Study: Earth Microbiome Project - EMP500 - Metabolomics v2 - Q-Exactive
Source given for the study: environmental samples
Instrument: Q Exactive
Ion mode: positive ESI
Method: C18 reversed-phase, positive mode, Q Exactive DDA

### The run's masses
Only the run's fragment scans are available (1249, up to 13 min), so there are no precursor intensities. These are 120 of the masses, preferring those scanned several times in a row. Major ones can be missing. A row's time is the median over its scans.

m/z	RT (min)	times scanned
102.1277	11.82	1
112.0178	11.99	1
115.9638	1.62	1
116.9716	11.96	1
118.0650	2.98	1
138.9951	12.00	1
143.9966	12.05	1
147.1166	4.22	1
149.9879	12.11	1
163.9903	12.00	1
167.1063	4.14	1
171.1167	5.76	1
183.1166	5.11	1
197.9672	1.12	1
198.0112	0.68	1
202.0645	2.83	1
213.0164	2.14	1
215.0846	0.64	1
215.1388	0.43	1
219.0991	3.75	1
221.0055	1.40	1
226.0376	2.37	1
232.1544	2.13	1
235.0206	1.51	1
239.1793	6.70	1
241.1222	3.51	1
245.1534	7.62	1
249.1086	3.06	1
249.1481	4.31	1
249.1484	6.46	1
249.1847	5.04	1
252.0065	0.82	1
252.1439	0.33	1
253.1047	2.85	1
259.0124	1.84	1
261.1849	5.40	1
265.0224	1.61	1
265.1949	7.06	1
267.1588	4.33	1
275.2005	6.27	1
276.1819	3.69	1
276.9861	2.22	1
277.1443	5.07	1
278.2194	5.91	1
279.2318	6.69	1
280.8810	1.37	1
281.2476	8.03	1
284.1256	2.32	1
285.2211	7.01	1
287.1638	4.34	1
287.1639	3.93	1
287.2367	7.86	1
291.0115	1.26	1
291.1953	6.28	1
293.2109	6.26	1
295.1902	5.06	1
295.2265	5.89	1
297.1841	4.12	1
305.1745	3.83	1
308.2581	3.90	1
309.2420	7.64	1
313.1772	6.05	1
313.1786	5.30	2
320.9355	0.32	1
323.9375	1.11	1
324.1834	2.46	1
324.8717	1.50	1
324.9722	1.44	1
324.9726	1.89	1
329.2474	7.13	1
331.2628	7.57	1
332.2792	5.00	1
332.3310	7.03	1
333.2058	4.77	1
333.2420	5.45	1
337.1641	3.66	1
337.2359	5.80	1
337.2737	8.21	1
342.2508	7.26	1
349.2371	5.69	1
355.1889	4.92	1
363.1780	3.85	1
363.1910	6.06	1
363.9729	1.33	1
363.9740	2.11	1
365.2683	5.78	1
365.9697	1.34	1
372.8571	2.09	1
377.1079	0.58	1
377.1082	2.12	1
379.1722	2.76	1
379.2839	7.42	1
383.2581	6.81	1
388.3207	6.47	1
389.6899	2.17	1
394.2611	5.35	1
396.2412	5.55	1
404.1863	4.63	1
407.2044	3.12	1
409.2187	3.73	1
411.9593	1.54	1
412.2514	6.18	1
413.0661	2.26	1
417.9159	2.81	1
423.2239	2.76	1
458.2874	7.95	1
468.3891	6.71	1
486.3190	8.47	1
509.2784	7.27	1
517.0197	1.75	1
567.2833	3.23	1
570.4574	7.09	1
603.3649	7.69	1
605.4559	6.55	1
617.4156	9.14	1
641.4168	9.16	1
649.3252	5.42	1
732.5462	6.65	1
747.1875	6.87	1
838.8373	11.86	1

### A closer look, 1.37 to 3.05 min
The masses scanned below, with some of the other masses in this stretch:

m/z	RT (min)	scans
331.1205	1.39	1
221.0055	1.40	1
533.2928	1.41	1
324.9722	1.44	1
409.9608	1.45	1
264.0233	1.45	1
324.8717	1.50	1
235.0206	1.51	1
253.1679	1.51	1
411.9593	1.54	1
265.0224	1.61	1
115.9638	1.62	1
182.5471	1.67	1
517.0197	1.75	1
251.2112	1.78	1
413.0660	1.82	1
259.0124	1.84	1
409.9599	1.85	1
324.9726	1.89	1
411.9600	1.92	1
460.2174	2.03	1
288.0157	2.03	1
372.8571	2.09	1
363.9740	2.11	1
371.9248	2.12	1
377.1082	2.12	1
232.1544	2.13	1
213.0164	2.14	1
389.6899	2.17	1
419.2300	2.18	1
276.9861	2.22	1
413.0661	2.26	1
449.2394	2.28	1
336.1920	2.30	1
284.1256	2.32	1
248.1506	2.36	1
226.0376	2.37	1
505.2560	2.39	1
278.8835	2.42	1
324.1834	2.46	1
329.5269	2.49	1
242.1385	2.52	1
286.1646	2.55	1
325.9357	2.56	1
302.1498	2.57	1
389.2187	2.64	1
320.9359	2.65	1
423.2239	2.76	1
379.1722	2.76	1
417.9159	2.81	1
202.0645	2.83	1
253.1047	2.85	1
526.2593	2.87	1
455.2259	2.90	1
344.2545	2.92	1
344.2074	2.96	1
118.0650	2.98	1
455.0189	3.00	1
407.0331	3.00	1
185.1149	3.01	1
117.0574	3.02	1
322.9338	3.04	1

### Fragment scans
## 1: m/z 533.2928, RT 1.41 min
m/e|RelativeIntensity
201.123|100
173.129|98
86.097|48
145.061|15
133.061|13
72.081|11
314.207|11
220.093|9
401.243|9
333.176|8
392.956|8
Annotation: By mass alone: 173.129 C8H17N2O2+, 86.097 C5H12N+, 72.081 C4H10N+. Possible markers: 86.097 (leucine or isoleucine immonium).

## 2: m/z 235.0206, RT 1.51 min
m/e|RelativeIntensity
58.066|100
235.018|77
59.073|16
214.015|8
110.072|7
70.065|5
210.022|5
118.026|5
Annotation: Formula candidates: C7H11N2O3S2+, score 0.18.

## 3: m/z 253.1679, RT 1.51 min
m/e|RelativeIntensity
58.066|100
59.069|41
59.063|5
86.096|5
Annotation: By mass alone: 86.096 C5H12N+, 58.066 C3H8N+.

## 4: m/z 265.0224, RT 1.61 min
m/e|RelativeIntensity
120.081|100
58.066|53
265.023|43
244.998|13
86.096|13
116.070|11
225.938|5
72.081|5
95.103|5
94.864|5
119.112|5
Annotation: By mass alone: 116.070 C5H10NO2+, 58.066 C3H8N+. Formula candidates: C8H10ClN2O6+, score 0.16.

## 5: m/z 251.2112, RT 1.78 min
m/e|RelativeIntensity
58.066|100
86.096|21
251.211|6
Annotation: By mass alone: 86.096 C5H12N+, 58.066 C3H8N+. Possible markers: 86.096 (leucine or isoleucine immonium). Formula candidates: C15H27N2O+, score 0.24.

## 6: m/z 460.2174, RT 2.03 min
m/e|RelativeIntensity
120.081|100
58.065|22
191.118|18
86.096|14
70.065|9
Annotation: By mass alone: 120.081 C8H10N+, 86.096 C5H12N+, 70.065 C4H8N+, 58.065 C3H8N+. Possible markers: 120.081 (phenylalanine immonium).

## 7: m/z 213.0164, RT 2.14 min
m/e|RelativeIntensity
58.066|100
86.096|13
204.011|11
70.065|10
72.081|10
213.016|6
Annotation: By mass alone: 58.066 C3H8N+.

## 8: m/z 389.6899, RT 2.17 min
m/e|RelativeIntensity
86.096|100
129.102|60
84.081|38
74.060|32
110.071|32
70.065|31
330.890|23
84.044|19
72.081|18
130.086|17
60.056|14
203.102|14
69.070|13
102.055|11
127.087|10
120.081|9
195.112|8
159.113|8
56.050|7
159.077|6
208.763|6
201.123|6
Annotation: By mass alone: 130.086 C6H12NO2+, 129.102 C6H13N2O+, 127.087 C6H11N2O+, 120.081 C8H10N+, 110.071 C5H8N3+, 102.055 C4H8NO2+, 86.096 C5H12N+, 84.081 C5H10N+, 84.044 C4H6NO+, 74.060 C3H8NO+, 72.081 C4H10N+, 70.065 C4H8N+, 69.070 C5H9+, 56.050 C3H6N+. Possible markers: 110.071 (histidine immonium), 86.096 (leucine or isoleucine immonium), 84.081 (lysine or pipecolate immonium).

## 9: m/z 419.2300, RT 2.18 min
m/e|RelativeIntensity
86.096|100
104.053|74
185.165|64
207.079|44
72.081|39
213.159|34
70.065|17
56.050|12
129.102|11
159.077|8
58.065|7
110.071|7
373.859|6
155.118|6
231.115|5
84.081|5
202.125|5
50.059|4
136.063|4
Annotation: By mass alone: 155.118 C8H15N2O+, 129.102 C6H13N2O+, 110.071 C5H8N3+, 86.096 C5H12N+, 72.081 C4H10N+, 70.065 C4H8N+, 58.065 C3H8N+, 56.050 C3H6N+. Possible markers: 86.096 (leucine or isoleucine immonium), 70.065 (proline immonium).

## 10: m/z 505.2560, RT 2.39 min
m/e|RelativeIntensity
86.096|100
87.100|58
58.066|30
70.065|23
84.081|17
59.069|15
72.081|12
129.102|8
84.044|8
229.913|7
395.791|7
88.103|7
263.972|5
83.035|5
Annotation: By mass alone: 129.102 C6H13N2O+, 86.096 C5H12N+, 84.081 C5H10N+, 84.044 C4H6NO+, 72.081 C4H10N+, 70.065 C4H8N+. Possible markers: 86.096 (leucine or isoleucine immonium), 84.081 (lysine or pipecolate immonium), 70.065 (proline immonium).

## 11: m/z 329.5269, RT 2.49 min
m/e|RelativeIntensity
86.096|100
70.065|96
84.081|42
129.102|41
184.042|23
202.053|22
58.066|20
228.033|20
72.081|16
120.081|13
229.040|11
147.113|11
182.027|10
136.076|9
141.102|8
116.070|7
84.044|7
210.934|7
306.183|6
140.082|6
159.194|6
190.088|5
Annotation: By mass alone: 129.102 C6H13N2O+, 120.081 C8H10N+, 116.070 C5H10NO2+, 86.096 C5H12N+, 84.081 C5H10N+, 84.044 C4H6NO+, 72.081 C4H10N+, 70.065 C4H8N+. Possible markers: 86.096 (leucine or isoleucine immonium), 84.081 (lysine or pipecolate immonium), 70.065 (proline immonium).

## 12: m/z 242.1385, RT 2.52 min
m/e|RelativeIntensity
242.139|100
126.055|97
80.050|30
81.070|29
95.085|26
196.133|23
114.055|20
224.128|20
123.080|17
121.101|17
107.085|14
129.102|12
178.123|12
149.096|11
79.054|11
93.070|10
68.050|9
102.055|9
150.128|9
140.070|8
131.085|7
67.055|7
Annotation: Composition C12H20NO4+; not identified further. (p = 0.99). Class: Carboxylic acids and derivatives.
Peaks: 67.055 = C5H7+ (loss of C7H13NO4); 68.050 = C4H6N+ (loss of C8H14O4); 79.054 = C6H7+ (loss of C6H13NO4); 80.050 = C5H6N+ (loss of C7H14O4); 81.070 = C6H9+ (loss of C6H11NO4); 93.070 = C7H9+ (loss of C5H11NO4); 95.085 = C7H11+ (loss of C5H9NO4); 102.055 = C4H8NO2+ (loss of C8H12O2); 107.085 = C8H11+ (loss of C4H9NO4); 114.055 = C5H8NO2+ (loss of C7H12O2); 121.101 = C9H13+ (loss of C3H7NO4); 123.080 = C8H11O+ (loss of C4H9NO3); 126.055 = C6H8NO2+ (loss of C6H12O2); 131.085 = C10H11+; 140.070 = C7H10NO2+ (loss of C5H10O2); 149.096 = C10H13O+ (loss of C2H7NO3); 150.128 = C10H16N+ (loss of C2H4O4); 178.123 = C11H16NO+ (loss of CH2O2 + H2O); 196.133 = C11H18NO2+ (loss of CH2O2); 224.128 = C12H18NO3+ (loss of H2O); 242.139 = precursor

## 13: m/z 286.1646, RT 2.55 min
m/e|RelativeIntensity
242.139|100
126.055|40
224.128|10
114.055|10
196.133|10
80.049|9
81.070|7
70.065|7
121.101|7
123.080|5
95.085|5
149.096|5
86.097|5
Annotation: Tentative composition C14H24NO5+. (p = 0.78).
Peaks: 70.065 = C4H8N+; 80.049 = C5H6N+; 81.070 = C6H9+; 86.097 = C5H12N+; 95.085 = C7H11+ (loss of C7H13NO5); 114.055 = C5H8NO2+ (loss of C9H16O3); 121.101 = C9H13+ (loss of C5H11NO5); 123.080 = C8H11O+ (loss of C6H13NO4); 126.055 = C6H8NO2+ (loss of C8H16O3); 149.096 = C10H13O+ (loss of C4H11NO4); 196.133 = C11H18NO2+ (loss of C3H6O3); 224.128 = C12H18NO3+ (loss of C2H6O2); 242.139 = C12H20NO4+ (loss of C2H4O)

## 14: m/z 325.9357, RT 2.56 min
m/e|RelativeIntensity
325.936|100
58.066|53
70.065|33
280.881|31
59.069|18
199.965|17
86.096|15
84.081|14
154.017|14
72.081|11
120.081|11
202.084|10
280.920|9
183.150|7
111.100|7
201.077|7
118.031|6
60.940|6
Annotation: By mass alone: 120.081 C8H10N+, 86.096 C5H12N+, 84.081 C5H10N+, 72.081 C4H10N+, 70.065 C4H8N+, 58.066 C3H8N+. Possible markers: 120.081 (phenylalanine immonium), 86.096 (leucine or isoleucine immonium), 84.081 (lysine or pipecolate immonium).

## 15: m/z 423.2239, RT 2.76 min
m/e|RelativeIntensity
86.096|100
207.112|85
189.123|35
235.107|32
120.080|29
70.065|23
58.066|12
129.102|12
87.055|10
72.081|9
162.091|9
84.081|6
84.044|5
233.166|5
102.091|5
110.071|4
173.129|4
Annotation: C20H31N4O6+; most likely C20H30N4O6 as [M+H]+. No structure assigned. (p = 0.97). Class: Polypeptides.
Peaks: 58.066 = C3H8N+; 70.065 = C4H8N+; 72.081 = C4H10N+; 84.044 = C4H6NO+; 84.081 = C5H10N+; 86.096 = C5H12N+; 87.055 = C3H7N2O+; 102.091 = C5H12NO+; 110.071 = C5H8N3+; 120.080 = C8H10N+; 129.102 = C6H13N2O+; 162.091 = C10H12NO+; 173.129 = C8H17N2O2+; 189.123 = C8H17N2O3+; 207.112 = C11H15N2O2+; 233.166 = C14H21N2O+ (loss of C6H10N2O5); 235.107 = C12H15N2O3+ (loss of C8H16N2O3)

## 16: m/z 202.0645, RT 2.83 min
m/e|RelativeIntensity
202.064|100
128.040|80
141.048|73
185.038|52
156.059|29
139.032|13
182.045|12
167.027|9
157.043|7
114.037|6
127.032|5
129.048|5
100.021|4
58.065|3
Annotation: Composition C7H12N3O2S+; not identified further. (p = 1.00). Class: Carboxylic acids and derivatives.
Peaks: 58.065 = C3H8N+ (loss of C4H4N2O2S); 100.021 = C4H6NS+ (loss of C3H6N2O2); 114.037 = C5H8NS+ (loss of C2H4N2O2); 127.032 = C5H7N2S+ (loss of C2H5NO2); 129.048 = C5H9N2S+ (loss of C2H3NO2); 139.032 = C6H7N2S+ (loss of CH5NO2); 141.048 = C6H9N2S+ (loss of CH3NO2); 156.059 = C6H10N3S+ (loss of CH2O2); 157.043 = C6H9N2OS+ (loss of CH3NO); 167.027 = C7H7N2OS+ (loss of H2O + NH3); 185.038 = C7H9N2O2S+ (loss of NH3); 202.064 = precursor

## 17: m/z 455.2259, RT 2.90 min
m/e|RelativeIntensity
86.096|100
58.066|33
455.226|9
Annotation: C22H32N4NaO5+; most likely C22H32N4O5 as [M+Na]+. No structure assigned. This ion alone may not settle the call. (p = 0.92).
Peaks: 58.066 = C3H8N+; 86.096 = C5H12N+; 455.226 = precursor

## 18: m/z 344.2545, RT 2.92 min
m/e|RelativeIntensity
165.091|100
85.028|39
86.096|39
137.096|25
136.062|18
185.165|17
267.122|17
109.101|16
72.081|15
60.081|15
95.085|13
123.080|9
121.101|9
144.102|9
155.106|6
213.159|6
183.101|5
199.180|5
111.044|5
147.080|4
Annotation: C17H34N3O4+; most likely C17H33N3O4 as [M+H]+. No structure assigned. (p = 0.95).
Peaks: 60.081 = C3H10N+; 72.081 = C4H10N+; 85.028 = C4H5O2+; 86.096 = C5H12N+; 95.085 = C7H11+; 109.101 = C8H13+; 111.044 = C6H7O2+; 121.101 = C9H13+; 123.080 = C8H11O+; 137.096 = C9H13O+; 144.102 = C7H14NO2+; 147.080 = C10H11O+; 155.106 = C9H15O2+ (loss of C8H19N3O2); 165.091 = C10H13O2+; 183.101 = C10H15O3+ (loss of C7H19N3O); 185.165 = C10H21N2O+ (loss of C7H13NO3); 199.180 = C11H23N2O+ (loss of C6H11NO3); 213.159 = C11H21N2O2+ (loss of C6H13NO2)

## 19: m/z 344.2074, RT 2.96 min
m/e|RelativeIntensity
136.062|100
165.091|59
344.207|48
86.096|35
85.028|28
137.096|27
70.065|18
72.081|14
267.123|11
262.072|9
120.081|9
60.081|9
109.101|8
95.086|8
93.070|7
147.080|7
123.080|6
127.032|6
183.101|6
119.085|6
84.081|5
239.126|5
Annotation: By mass alone: 165.091 C10H13O2+, 137.096 C9H13O+, 136.062 C5H6N5+, 123.080 C8H11O+, 120.081 C8H10N+, 109.101 C8H13+, 95.086 C7H11+, 93.070 C7H9+, 86.096 C5H12N+, 85.028 C4H5O2+, 84.081 C5H10N+, 72.081 C4H10N+, 70.065 C4H8N+. Possible markers: 136.062 (protonated adenine), 86.096 (leucine or isoleucine immonium), 85.028 (the acylcarnitine marker).

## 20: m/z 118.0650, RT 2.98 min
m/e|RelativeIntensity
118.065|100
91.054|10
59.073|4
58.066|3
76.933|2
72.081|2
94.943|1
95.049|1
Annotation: Composition C8H8N+; not identified further.

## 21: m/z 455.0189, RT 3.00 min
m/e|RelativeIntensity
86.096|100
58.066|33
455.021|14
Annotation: By mass alone: 86.096 C5H12N+, 58.066 C3H8N+. Possible markers: 86.096 (leucine or isoleucine immonium).

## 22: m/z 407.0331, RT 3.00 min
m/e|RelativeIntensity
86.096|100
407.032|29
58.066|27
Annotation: C15H25Br2N2O+; most likely C15H24Br2N2O as [M+H]+. No structure assigned. (p = 0.79).
Possible structures for C15H24Br2N2O [M+H]+ (probability): Aplysamine-1, CN(C)CCCOc1c(Br)cc(CCN(C)C)cc1Br (46%); other (54%)
Peaks: 58.066 = C3H8N+; 86.096 = C5H12N+; 407.032 = precursor

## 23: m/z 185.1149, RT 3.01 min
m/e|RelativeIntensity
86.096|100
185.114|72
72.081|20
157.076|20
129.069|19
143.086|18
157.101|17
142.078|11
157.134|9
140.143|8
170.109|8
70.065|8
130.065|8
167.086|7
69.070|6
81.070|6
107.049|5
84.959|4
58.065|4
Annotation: By mass alone: 81.070 C6H9+.

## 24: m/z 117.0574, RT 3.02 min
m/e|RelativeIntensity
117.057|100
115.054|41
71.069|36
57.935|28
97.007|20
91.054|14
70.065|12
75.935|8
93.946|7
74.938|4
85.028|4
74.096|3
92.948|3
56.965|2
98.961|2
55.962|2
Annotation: No annotation.

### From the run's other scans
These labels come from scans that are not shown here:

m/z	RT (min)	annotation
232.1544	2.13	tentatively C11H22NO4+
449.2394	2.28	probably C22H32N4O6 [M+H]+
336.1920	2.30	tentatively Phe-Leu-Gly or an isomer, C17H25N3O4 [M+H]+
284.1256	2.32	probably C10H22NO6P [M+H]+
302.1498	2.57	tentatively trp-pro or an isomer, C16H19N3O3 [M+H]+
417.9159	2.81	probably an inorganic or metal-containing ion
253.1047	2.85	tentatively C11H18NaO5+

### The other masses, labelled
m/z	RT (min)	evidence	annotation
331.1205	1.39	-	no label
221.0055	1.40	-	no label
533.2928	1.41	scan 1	no label
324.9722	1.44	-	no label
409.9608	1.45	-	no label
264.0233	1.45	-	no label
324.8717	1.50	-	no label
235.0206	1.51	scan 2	no label
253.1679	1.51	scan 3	no label
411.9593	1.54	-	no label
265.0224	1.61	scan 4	no label
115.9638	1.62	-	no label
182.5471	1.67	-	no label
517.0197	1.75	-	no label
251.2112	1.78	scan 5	no label
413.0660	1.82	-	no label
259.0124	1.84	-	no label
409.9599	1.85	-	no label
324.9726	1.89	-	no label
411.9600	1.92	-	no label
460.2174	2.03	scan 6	no label
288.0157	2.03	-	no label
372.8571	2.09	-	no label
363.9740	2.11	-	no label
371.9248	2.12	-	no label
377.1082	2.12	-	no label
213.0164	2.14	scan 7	no label
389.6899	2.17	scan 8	no label
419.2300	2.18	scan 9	no label
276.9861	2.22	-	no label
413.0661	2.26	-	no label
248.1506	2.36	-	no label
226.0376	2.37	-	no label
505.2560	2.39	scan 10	no label
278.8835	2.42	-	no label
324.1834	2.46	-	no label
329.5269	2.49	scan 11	no label
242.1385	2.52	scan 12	C12H20NO4+
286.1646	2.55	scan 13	tentatively C14H24NO5+
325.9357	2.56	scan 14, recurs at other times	no label (perhaps background, or a peak's tail)
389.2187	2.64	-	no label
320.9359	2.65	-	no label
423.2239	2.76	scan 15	probably C20H30N4O6 [M+H]+
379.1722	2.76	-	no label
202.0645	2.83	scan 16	C7H12N3O2S+
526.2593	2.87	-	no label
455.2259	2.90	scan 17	probably C22H32N4O5 [M+Na]+
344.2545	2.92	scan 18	probably C17H33N3O4 [M+H]+
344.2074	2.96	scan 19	no label
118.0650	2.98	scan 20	probably C8H8N+
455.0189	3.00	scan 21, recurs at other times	no label (perhaps background, or a peak's tail)
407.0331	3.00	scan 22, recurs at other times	probably C15H24Br2N2O [M+H]+ (perhaps background, or a peak's tail)
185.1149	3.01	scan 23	no label
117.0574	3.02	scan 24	no label
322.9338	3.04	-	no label